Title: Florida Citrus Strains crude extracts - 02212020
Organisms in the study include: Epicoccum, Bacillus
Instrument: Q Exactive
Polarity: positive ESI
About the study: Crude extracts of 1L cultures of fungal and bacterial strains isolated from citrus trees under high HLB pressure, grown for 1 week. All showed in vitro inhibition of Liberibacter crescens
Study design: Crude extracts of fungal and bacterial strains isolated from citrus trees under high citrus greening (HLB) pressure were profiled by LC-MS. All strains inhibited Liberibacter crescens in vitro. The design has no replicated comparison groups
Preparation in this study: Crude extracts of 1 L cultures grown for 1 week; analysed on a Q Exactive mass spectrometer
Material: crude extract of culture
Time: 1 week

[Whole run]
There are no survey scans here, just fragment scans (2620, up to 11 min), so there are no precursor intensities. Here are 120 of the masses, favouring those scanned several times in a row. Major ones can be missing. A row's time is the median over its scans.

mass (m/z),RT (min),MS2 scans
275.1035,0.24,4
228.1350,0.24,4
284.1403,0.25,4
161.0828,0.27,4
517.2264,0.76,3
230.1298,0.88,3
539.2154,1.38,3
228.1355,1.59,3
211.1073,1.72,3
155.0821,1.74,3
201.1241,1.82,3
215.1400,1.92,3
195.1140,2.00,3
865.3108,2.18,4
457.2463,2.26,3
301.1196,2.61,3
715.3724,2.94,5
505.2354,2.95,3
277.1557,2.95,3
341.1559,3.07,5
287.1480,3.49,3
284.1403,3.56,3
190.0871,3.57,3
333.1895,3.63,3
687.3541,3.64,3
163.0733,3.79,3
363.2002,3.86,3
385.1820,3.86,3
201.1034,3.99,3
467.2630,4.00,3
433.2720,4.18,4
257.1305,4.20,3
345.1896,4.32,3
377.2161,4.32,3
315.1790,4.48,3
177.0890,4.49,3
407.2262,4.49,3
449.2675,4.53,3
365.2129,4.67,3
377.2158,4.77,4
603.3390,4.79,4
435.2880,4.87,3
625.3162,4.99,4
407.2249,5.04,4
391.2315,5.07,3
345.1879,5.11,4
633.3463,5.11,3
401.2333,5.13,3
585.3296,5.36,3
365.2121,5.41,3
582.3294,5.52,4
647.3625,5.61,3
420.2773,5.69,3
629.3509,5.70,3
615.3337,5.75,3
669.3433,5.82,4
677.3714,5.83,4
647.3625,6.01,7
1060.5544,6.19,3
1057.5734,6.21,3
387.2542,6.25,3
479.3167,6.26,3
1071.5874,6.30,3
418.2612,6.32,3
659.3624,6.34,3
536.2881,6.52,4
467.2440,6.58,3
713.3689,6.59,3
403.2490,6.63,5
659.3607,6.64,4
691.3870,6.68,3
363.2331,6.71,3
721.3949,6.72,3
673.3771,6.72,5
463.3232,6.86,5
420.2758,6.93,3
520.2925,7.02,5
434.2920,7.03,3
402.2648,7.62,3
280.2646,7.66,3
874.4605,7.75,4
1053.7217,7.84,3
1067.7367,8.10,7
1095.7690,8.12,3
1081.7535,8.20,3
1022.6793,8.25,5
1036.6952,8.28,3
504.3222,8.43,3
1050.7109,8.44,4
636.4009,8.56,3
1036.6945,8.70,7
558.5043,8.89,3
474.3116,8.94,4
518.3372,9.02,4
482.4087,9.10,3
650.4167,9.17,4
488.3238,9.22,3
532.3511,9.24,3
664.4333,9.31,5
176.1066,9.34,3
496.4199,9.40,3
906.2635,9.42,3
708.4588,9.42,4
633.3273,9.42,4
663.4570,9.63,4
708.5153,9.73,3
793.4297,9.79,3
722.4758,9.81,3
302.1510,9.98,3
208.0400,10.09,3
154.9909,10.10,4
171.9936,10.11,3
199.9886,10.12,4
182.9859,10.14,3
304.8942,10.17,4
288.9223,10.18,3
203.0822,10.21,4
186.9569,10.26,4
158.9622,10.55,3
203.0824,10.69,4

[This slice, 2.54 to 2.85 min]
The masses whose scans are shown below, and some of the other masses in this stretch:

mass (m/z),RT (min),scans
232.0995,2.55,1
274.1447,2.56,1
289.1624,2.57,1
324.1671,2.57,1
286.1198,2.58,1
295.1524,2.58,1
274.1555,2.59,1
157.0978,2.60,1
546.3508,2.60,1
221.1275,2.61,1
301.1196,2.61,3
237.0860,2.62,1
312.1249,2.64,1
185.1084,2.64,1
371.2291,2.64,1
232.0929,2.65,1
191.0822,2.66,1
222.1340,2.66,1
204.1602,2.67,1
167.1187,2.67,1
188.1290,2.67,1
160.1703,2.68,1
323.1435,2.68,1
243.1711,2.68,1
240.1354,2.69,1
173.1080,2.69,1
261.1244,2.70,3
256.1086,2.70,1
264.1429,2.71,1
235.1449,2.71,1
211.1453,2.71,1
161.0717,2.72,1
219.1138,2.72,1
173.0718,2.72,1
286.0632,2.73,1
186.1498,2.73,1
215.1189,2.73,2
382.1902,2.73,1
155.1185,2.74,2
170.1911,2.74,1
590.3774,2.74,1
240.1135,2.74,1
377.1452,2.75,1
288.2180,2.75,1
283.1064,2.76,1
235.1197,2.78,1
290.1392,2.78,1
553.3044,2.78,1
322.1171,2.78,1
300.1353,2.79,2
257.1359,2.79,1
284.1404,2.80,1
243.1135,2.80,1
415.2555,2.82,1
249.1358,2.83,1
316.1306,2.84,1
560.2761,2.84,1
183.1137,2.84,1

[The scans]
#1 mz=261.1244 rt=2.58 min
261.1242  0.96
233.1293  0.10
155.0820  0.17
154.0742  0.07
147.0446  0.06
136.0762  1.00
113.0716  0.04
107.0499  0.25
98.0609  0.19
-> Putatively cyclo(tyrosyl-prolyl) (C14H16N2O3, [M+H]+): O=C1NC(Cc2ccc(O)cc2)C(=O)N2CCCC12.
Peak assignments:
- 98.0609 C5H8NO+
- 107.0499 C7H7O+ hydroxybenzyl
- 113.0716 C5H9N2O+
- 136.0762 C8H10NO+ tyrosine immonium
- 147.0446 C9H7O2+
- 155.0820 C7H11N2O2+
- 233.1293 C13H17N2O2+
- 261.1242 C14H17N2O3+ (precursor)

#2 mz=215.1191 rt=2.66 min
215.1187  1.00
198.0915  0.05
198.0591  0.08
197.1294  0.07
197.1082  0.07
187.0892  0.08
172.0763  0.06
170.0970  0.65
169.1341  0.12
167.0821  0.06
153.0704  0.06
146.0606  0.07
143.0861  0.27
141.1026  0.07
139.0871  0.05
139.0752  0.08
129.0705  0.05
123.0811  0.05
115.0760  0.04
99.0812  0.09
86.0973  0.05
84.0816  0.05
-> Best ion formula, uncertain: C13H15N2O+.
Peak assignments:
- 84.0816 C5H10N+
- 99.0812 C6H11O+
- 123.0811 C8H11O+
- 129.0705 C10H9+
- 139.0871 C7H11N2O+
- 143.0861 C11H11+
- 146.0606 C9H8NO+
- 153.0704 C12H9+
- 170.0970 C12H12N+
- 172.0763 C11H10NO+
- 197.1082 C13H13N2+
- 198.0915 C13H12NO+
- 215.1187 C13H15N2O+ (precursor)

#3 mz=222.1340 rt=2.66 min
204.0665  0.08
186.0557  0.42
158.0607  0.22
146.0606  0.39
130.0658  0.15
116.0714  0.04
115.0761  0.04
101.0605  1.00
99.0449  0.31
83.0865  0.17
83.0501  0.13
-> By mass alone: 101.0605 C5H9O2+, 83.0865 C6H11+. No confident formula. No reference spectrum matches.

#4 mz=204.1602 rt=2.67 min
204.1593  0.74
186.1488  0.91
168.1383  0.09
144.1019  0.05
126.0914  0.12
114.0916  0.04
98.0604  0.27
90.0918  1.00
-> Likely formula C10H21NO3 ([M+H]+, ion C10H22NO3+).
Possible structures for C10H21NO3 [M+H]+ (probability):
- 6-hydroxy-N-(4-hydroxybutyl)hexanamide, O=C(CCCCCO)NCCCCO (0.06)
- CCCC(O)CC(=O)NCCCCO (in silico) (0.05)
- none of these (0.89)
Peak assignments:
- 90.0918 C4H12NO+
- 98.0604 C5H8NO+
- 114.0916 C6H12NO+
- 126.0914 C7H12NO+
- 144.1019 C7H14NO2+
- 168.1383 C10H18NO+
- 186.1488 C10H20NO2+
- 204.1593 C10H22NO3+ (precursor)

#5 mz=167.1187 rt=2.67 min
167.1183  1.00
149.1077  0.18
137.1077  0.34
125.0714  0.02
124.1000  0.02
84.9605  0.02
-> Ion formula C9H15N2O+; adduct and structure open.
Peak assignments:
- 125.0714 C6H9N2O+
- 137.1077 C8H13N2+
- 149.1077 C9H13N2+
- 167.1183 C9H15N2O+ (precursor)

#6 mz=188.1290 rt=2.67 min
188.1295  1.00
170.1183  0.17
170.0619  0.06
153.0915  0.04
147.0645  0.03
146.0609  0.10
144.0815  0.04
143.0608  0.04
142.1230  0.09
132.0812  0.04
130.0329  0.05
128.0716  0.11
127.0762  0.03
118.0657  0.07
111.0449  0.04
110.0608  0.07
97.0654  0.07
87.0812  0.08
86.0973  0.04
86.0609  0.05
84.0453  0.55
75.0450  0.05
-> Likely formula C9H17NO3 ([M+H]+, ion C9H18NO3+).
Possible structures for C9H17NO3 [M+H]+ (probability):
- CC(O)C(NC1CCCC1)C(=O)O (0.15)
- none of these (0.85)
Peak assignments:
- 75.0450 C3H7O2+
- 84.0453 C4H6NO+
- 86.0609 C4H8NO+
- 86.0973 C5H12N+
- 87.0812 C5H11O+
- 97.0654 C6H9O+
- 110.0608 C6H8NO+
- 111.0449 C6H7O2+
- 118.0657 C8H8N+
- 127.0762 C7H11O2+
- 128.0716 C6H10NO2+
- 142.1230 C8H16NO+
- 153.0915 C9H13O2+
- 170.1183 C9H16NO2+
- 188.1295 C9H18NO3+ (precursor)

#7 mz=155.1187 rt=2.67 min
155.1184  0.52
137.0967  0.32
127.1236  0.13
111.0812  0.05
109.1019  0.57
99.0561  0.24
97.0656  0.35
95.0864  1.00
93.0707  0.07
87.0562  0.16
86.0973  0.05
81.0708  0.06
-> Likely formula C8H14N2O ([M+H]+, ion C8H15N2O+).
Peak assignments:
- 81.0708 C6H9+
- 86.0973 C5H12N+
- 87.0562 C3H7N2O+
- 93.0707 C7H9+
- 95.0864 C7H11+
- 97.0656 C6H9O+
- 99.0561 C4H7N2O+
- 111.0812 C7H11O+
- 127.1236 C7H15N2+
- 155.1184 C8H15N2O+ (precursor)

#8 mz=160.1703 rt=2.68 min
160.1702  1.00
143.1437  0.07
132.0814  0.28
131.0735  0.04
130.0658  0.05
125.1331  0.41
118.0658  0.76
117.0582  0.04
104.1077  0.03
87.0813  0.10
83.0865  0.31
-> Best ion formula, uncertain: C9H22NO+.

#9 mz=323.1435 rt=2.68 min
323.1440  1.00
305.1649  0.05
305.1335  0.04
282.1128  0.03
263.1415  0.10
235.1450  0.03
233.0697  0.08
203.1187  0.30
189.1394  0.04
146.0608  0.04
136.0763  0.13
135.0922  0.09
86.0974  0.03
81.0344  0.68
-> Likely formula C16H22N2O3S ([M+H]+, ion C16H23N2O3S+).
Peak assignments:
- 81.0344 C5H5O+
- 86.0974 C5H12N+
- 135.0922 C8H11N2+
- 136.0763 C8H10NO+
- 146.0608 C9H8NO+
- 189.1394 C12H17N2+
- 203.1187 C12H15N2O+
- 235.1450 C13H19N2O2+
- 305.1335 C16H21N2O2S+
- 323.1440 C16H23N2O3S+ (precursor)

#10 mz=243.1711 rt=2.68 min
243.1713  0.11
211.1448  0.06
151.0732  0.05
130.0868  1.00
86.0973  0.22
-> Likely formula C12H22N2O3 ([M+H]+, ion C12H23N2O3+).
Peak assignments:
- 86.0973 C5H12N+
- 130.0868 C6H12NO2+
- 211.1448 C11H19N2O2+
- 243.1713 C12H23N2O3+ (precursor)

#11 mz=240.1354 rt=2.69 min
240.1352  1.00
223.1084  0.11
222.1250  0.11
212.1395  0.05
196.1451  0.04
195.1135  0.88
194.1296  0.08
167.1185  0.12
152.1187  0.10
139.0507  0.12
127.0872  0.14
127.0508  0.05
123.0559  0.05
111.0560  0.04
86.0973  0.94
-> Ion formula C11H18N3O3+; adduct and structure open.
Peak assignments:
- 86.0973 C5H12N+
- 111.0560 C5H7N2O+
- 123.0559 C6H7N2O+
- 127.0508 C5H7N2O2+
- 127.0872 C6H11N2O+
- 139.0507 C6H7N2O2+
- 152.1187 C8H14N3+
- 167.1185 C9H15N2O+
- 194.1296 C10H16N3O+
- 195.1135 C10H15N2O2+
- 196.1451 C10H18N3O+
- 212.1395 C10H18N3O2+
- 222.1250 C11H16N3O2+
- 223.1084 C11H15N2O3+
- 240.1352 C11H18N3O3+ (precursor)

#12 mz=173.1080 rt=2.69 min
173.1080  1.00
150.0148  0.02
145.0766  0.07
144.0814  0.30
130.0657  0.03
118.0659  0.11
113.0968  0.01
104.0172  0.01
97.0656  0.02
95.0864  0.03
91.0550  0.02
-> Ion formula C11H13N2+; adduct and structure open.
Peak assignments:
- 91.0550 C7H7+
- 95.0864 C7H11+
- 118.0659 C8H8N+
- 130.0657 C9H8N+
- 144.0814 C10H10N+
- 145.0766 C9H9N2+
- 173.1080 C11H13N2+ (precursor)

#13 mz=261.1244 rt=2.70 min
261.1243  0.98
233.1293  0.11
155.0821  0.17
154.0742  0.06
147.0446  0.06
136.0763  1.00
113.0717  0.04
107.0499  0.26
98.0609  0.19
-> Level 2: cyclo(tyrosyl-prolyl) | C14H16N2O3 | [M+H]+ | O=C1NC(Cc2ccc(O)cc2)C(=O)N2CCCC12.
Peak assignments:
- 98.0609 C5H8NO+
- 107.0499 C7H7O+ hydroxybenzyl
- 113.0717 C5H9N2O+
- 136.0763 C8H10NO+ tyrosine immonium
- 147.0446 C9H7O2+
- 155.0821 C7H11N2O2+
- 233.1293 C13H17N2O2+
- 261.1243 C14H17N2O3+ (precursor)

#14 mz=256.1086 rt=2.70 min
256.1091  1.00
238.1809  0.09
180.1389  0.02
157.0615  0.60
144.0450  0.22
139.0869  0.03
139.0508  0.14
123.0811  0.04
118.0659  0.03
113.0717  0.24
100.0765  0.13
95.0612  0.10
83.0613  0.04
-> By mass alone: 123.0811 C8H11O+, 100.0765 C5H10NO+, 95.0612 C5H7N2+, 83.0613 C4H7N2+. No confident formula. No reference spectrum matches.

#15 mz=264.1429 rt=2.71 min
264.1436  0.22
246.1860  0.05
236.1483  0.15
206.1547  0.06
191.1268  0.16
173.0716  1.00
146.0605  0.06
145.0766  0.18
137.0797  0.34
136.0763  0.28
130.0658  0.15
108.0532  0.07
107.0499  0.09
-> Precursor loses CO to 236.1483. By mass alone: 136.0763 C8H10NO+, 130.0658 C9H8N+, 107.0499 C7H7O+. Possible markers: 136.0763 (tyrosine immonium), 130.0658 (indole methylene). No confident formula. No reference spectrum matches.

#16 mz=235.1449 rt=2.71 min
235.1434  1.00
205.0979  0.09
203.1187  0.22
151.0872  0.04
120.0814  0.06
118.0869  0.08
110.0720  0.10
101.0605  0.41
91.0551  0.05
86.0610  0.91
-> Precursor loses CH4O to 203.1187. Formula candidates: C13H19N2O2+ 0.55. If right, neutral C13H18N2O2, [M+H]+. If C13H19N2O2+: peaks explained: 205.0979 C11H13N2O2+, 203.1187 C12H15N2O+, 151.0872 C8H11N2O+, 120.0814 C8H10N+, 118.0869 C5H12NO2+, 101.0605 C5H9O2+, 91.0551 C7H7+, 86.0610 C4H8NO+. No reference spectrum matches. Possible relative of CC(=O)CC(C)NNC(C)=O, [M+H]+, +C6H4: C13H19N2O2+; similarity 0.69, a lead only.

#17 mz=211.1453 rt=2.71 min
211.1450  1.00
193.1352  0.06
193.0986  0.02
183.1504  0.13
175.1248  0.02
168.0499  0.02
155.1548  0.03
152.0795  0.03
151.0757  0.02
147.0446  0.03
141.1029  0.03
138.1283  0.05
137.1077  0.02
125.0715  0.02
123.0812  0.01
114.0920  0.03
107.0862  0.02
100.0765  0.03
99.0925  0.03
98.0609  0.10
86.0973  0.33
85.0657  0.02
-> Likely formula C11H18N2O2 ([M+H]+, ion C11H19N2O2+).
Peak assignments:
- 85.0657 C5H9O+
- 86.0973 C5H12N+
- 98.0609 C5H8NO+
- 99.0925 C5H11N2+
- 100.0765 C5H10NO+
- 107.0862 C8H11+
- 114.0920 C6H12NO+
- 123.0812 C8H11O+
- 125.0715 C6H9N2O+
- 137.1077 C8H13N2+
- 138.1283 C9H16N+
- 141.1029 C7H13N2O+
- 151.0757 C9H11O2+
- 155.1548 C9H19N2+
- 175.1248 C11H15N2+
- 183.1504 C10H19N2O+
- 193.1352 C11H17N2O+
- 211.1450 C11H19N2O2+ (precursor)

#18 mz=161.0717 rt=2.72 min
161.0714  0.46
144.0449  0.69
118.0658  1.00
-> Likely formula C9H8N2O ([M+H]+, ion C9H9N2O+). Class: Indoles and derivatives.
Possible structures for C9H8N2O [M+H]+ (probability):
- 1H-indole-3-carboxamide, NC(=O)c1c[nH]c2ccccc12 (0.19)
- none of these (0.81)
Peak assignments:
- 118.0658 C8H8N+
- 144.0449 C9H6NO+
- 161.0714 C9H9N2O+ (precursor)

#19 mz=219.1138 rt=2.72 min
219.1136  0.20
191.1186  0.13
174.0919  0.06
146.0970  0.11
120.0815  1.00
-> Ion formula C12H15N2O2+; adduct and structure open.
Possible structures for C12H14N2O2 [M+H]+ (probability):
- Cyclo(L-Phe-Ala), CC1NC(=O)C(Cc2ccccc2)NC1=O (0.46)
- none of these (0.54)
Peak assignments:
- 120.0815 C8H10N+
- 146.0970 C10H12N+
- 174.0919 C11H12NO+
- 191.1186 C11H15N2O+
- 219.1136 C12H15N2O2+ (precursor)

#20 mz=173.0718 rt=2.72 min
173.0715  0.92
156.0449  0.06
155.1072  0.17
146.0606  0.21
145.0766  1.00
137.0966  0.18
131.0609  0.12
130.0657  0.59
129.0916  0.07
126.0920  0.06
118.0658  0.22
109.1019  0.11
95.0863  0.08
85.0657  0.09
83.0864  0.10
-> Ion formula C10H9N2O+; adduct and structure open.
Peak assignments:
- 118.0658 C8H8N+
- 130.0657 C9H8N+
- 131.0609 C8H7N2+
- 145.0766 C9H9N2+
- 146.0606 C9H8NO+
- 156.0449 C10H6NO+
- 173.0715 C10H9N2O+ (precursor)

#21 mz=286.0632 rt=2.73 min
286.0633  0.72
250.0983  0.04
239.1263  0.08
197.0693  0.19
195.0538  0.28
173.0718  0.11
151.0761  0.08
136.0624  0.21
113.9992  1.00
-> Likely formula C12H13N3O2S ([M+Na]+, ion C12H13N3NaO2S+).
Peak assignments:
- 113.9992 C2H5NNaOS+
- 151.0761 C9H11O2+
- 173.0718 C10H9N2O+
- 195.0538 C10H8N2NaO+
- 197.0693 C10H10N2NaO+
- 286.0633 C12H13N3NaO2S+ (precursor)

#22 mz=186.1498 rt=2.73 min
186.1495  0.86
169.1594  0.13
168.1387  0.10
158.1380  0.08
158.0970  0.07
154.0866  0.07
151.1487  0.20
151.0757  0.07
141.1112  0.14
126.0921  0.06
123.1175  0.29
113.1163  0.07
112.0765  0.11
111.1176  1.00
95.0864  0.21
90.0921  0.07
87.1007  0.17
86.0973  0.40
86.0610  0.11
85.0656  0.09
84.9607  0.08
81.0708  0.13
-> Ion formula C10H20NO2+; adduct and structure open.
Possible structures for C10H19NO2 [M+H]+ (probability):
- Atagabalin, CC1CC(CN)(CC(=O)O)CC1C (0.24)
- none of these (0.76)
Peak assignments:
- 81.0708 C6H9+
- 85.0656 C5H9O+
- 86.0610 C4H8NO+
- 86.0973 C5H12N+
- 90.0921 C4H12NO+
- 95.0864 C7H11+
- 111.1176 C8H15+
- 112.0765 C6H10NO+
- 123.1175 C9H15+
- 126.0921 C7H12NO+
- 168.1387 C10H18NO+
- 186.1495 C10H20NO2+ (precursor)

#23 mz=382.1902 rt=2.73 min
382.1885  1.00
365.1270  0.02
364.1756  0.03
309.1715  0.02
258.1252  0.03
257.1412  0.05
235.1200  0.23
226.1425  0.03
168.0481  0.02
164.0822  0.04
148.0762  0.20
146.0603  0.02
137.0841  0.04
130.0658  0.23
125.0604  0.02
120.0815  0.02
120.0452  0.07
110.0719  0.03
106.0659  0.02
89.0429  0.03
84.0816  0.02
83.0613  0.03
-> By mass alone: 130.0658 C9H8N+, 125.0604 C7H9O2+, 120.0815 C8H10N+, 110.0719 C5H8N3+, 106.0659 C7H8N+, 84.0816 C5H10N+, 83.0613 C4H7N2+. Possible markers: 130.0658 (indole methylene). No confident formula. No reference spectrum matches.

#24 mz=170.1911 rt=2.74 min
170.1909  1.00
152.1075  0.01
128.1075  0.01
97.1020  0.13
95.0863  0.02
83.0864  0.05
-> Ion formula C11H24N+; adduct and structure open.
Peak assignments:
- 83.0864 C6H11+
- 97.1020 C7H13+
- 170.1909 C11H24N+ (precursor)

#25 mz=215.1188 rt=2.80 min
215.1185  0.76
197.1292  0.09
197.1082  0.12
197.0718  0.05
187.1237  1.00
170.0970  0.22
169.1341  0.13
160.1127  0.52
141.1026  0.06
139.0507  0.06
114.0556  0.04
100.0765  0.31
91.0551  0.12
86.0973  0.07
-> Ion formula C13H15N2O+; adduct and structure open.
Peak assignments:
- 91.0551 C7H7+
- 100.0765 C5H10NO+
- 160.1127 C11H14N+
- 170.0970 C12H12N+
- 187.1237 C12H15N2+
- 197.1082 C13H13N2+
- 215.1185 C13H15N2O+ (precursor)

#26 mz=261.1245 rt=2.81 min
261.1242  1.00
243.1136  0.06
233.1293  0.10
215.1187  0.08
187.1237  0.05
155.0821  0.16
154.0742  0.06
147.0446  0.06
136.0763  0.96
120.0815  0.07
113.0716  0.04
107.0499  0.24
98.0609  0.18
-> C14H16N2O3, [M+H]+: cyclo(tyrosyl-prolyl) or an isomer (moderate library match). O=C1NC(Cc2ccc(O)cc2)C(=O)N2CCCC12.
Peak assignments:
- 98.0609 C5H8NO+
- 107.0499 C7H7O+
- 113.0716 C5H9N2O+
- 136.0763 C8H10NO+
- 147.0446 C9H7O2+
- 155.0821 C7H11N2O2+
- 233.1293 C13H17N2O2+
- 261.1242 C14H17N2O3+ (precursor)

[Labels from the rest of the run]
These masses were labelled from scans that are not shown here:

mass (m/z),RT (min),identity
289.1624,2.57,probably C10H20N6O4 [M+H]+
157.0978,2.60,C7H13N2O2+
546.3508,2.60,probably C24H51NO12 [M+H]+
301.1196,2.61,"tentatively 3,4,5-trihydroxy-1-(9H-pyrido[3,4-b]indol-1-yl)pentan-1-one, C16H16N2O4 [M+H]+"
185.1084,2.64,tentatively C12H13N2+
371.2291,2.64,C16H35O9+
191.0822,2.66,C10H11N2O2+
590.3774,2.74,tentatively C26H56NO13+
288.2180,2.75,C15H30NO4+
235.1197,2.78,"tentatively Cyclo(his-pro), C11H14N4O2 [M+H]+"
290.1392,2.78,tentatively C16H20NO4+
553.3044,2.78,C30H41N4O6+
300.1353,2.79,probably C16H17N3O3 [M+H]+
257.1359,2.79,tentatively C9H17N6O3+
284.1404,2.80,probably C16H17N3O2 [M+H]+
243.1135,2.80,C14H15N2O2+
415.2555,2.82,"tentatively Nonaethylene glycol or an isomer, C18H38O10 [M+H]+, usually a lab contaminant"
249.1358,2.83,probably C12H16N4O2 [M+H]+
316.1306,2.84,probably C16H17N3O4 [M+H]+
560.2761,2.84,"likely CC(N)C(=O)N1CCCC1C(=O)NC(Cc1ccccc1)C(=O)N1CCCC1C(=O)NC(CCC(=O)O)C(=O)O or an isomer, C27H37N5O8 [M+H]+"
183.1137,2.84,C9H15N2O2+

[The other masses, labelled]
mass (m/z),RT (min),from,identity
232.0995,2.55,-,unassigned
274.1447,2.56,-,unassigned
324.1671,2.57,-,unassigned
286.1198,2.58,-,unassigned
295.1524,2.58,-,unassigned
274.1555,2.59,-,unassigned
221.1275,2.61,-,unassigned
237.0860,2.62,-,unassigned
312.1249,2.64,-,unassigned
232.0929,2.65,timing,probably [M+2Na-H]+ of the molecule that gives 188.1290 (C9H17NO3)
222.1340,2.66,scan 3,unassigned
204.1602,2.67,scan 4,probably C10H21NO3 [M+H]+
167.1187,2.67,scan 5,C9H15N2O+
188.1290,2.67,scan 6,probably C9H17NO3 [M+H]+
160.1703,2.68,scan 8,tentatively C9H22NO+
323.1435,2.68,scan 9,probably C16H22N2O3S [M+H]+
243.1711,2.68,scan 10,probably C12H22N2O3 [M+H]+
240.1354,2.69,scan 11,C11H18N3O3+
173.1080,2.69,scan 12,C11H13N2+
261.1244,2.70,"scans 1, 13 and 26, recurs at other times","putatively cyclo(tyrosyl-prolyl), C14H16N2O3 [M+H]+ (perhaps background, or a peak's tail)"
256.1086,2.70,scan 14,unassigned
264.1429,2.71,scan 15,unassigned
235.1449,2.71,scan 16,unassigned
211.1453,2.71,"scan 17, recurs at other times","probably C11H18N2O2 [M+H]+ (perhaps background, or a peak's tail)"
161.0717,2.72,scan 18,probably C9H8N2O [M+H]+
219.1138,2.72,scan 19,C12H15N2O2+
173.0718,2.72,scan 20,C10H9N2O+
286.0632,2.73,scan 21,probably C12H13N3O2S [M+Na]+
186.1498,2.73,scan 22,C10H20NO2+
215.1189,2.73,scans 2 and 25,tentatively C13H15N2O+
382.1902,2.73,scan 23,unassigned
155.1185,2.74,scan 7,probably C8H14N2O [M+H]+
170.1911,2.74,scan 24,C11H24N+
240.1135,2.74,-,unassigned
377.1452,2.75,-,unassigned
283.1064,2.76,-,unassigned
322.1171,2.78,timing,probably [M+Na]+ of the molecule that gives 300.1353 (C16H17N3O3)

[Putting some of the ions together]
- At 2.67 min, 2 masses probably come from one molecule, C9H17NO3: 188.1290 [M+H]+ and 232.0929 [M+2Na-H]+.
- At 2.79 min, 2 masses probably come from one molecule, C16H17N3O3: 300.1353 [M+H]+ and 322.1171 [M+Na]+.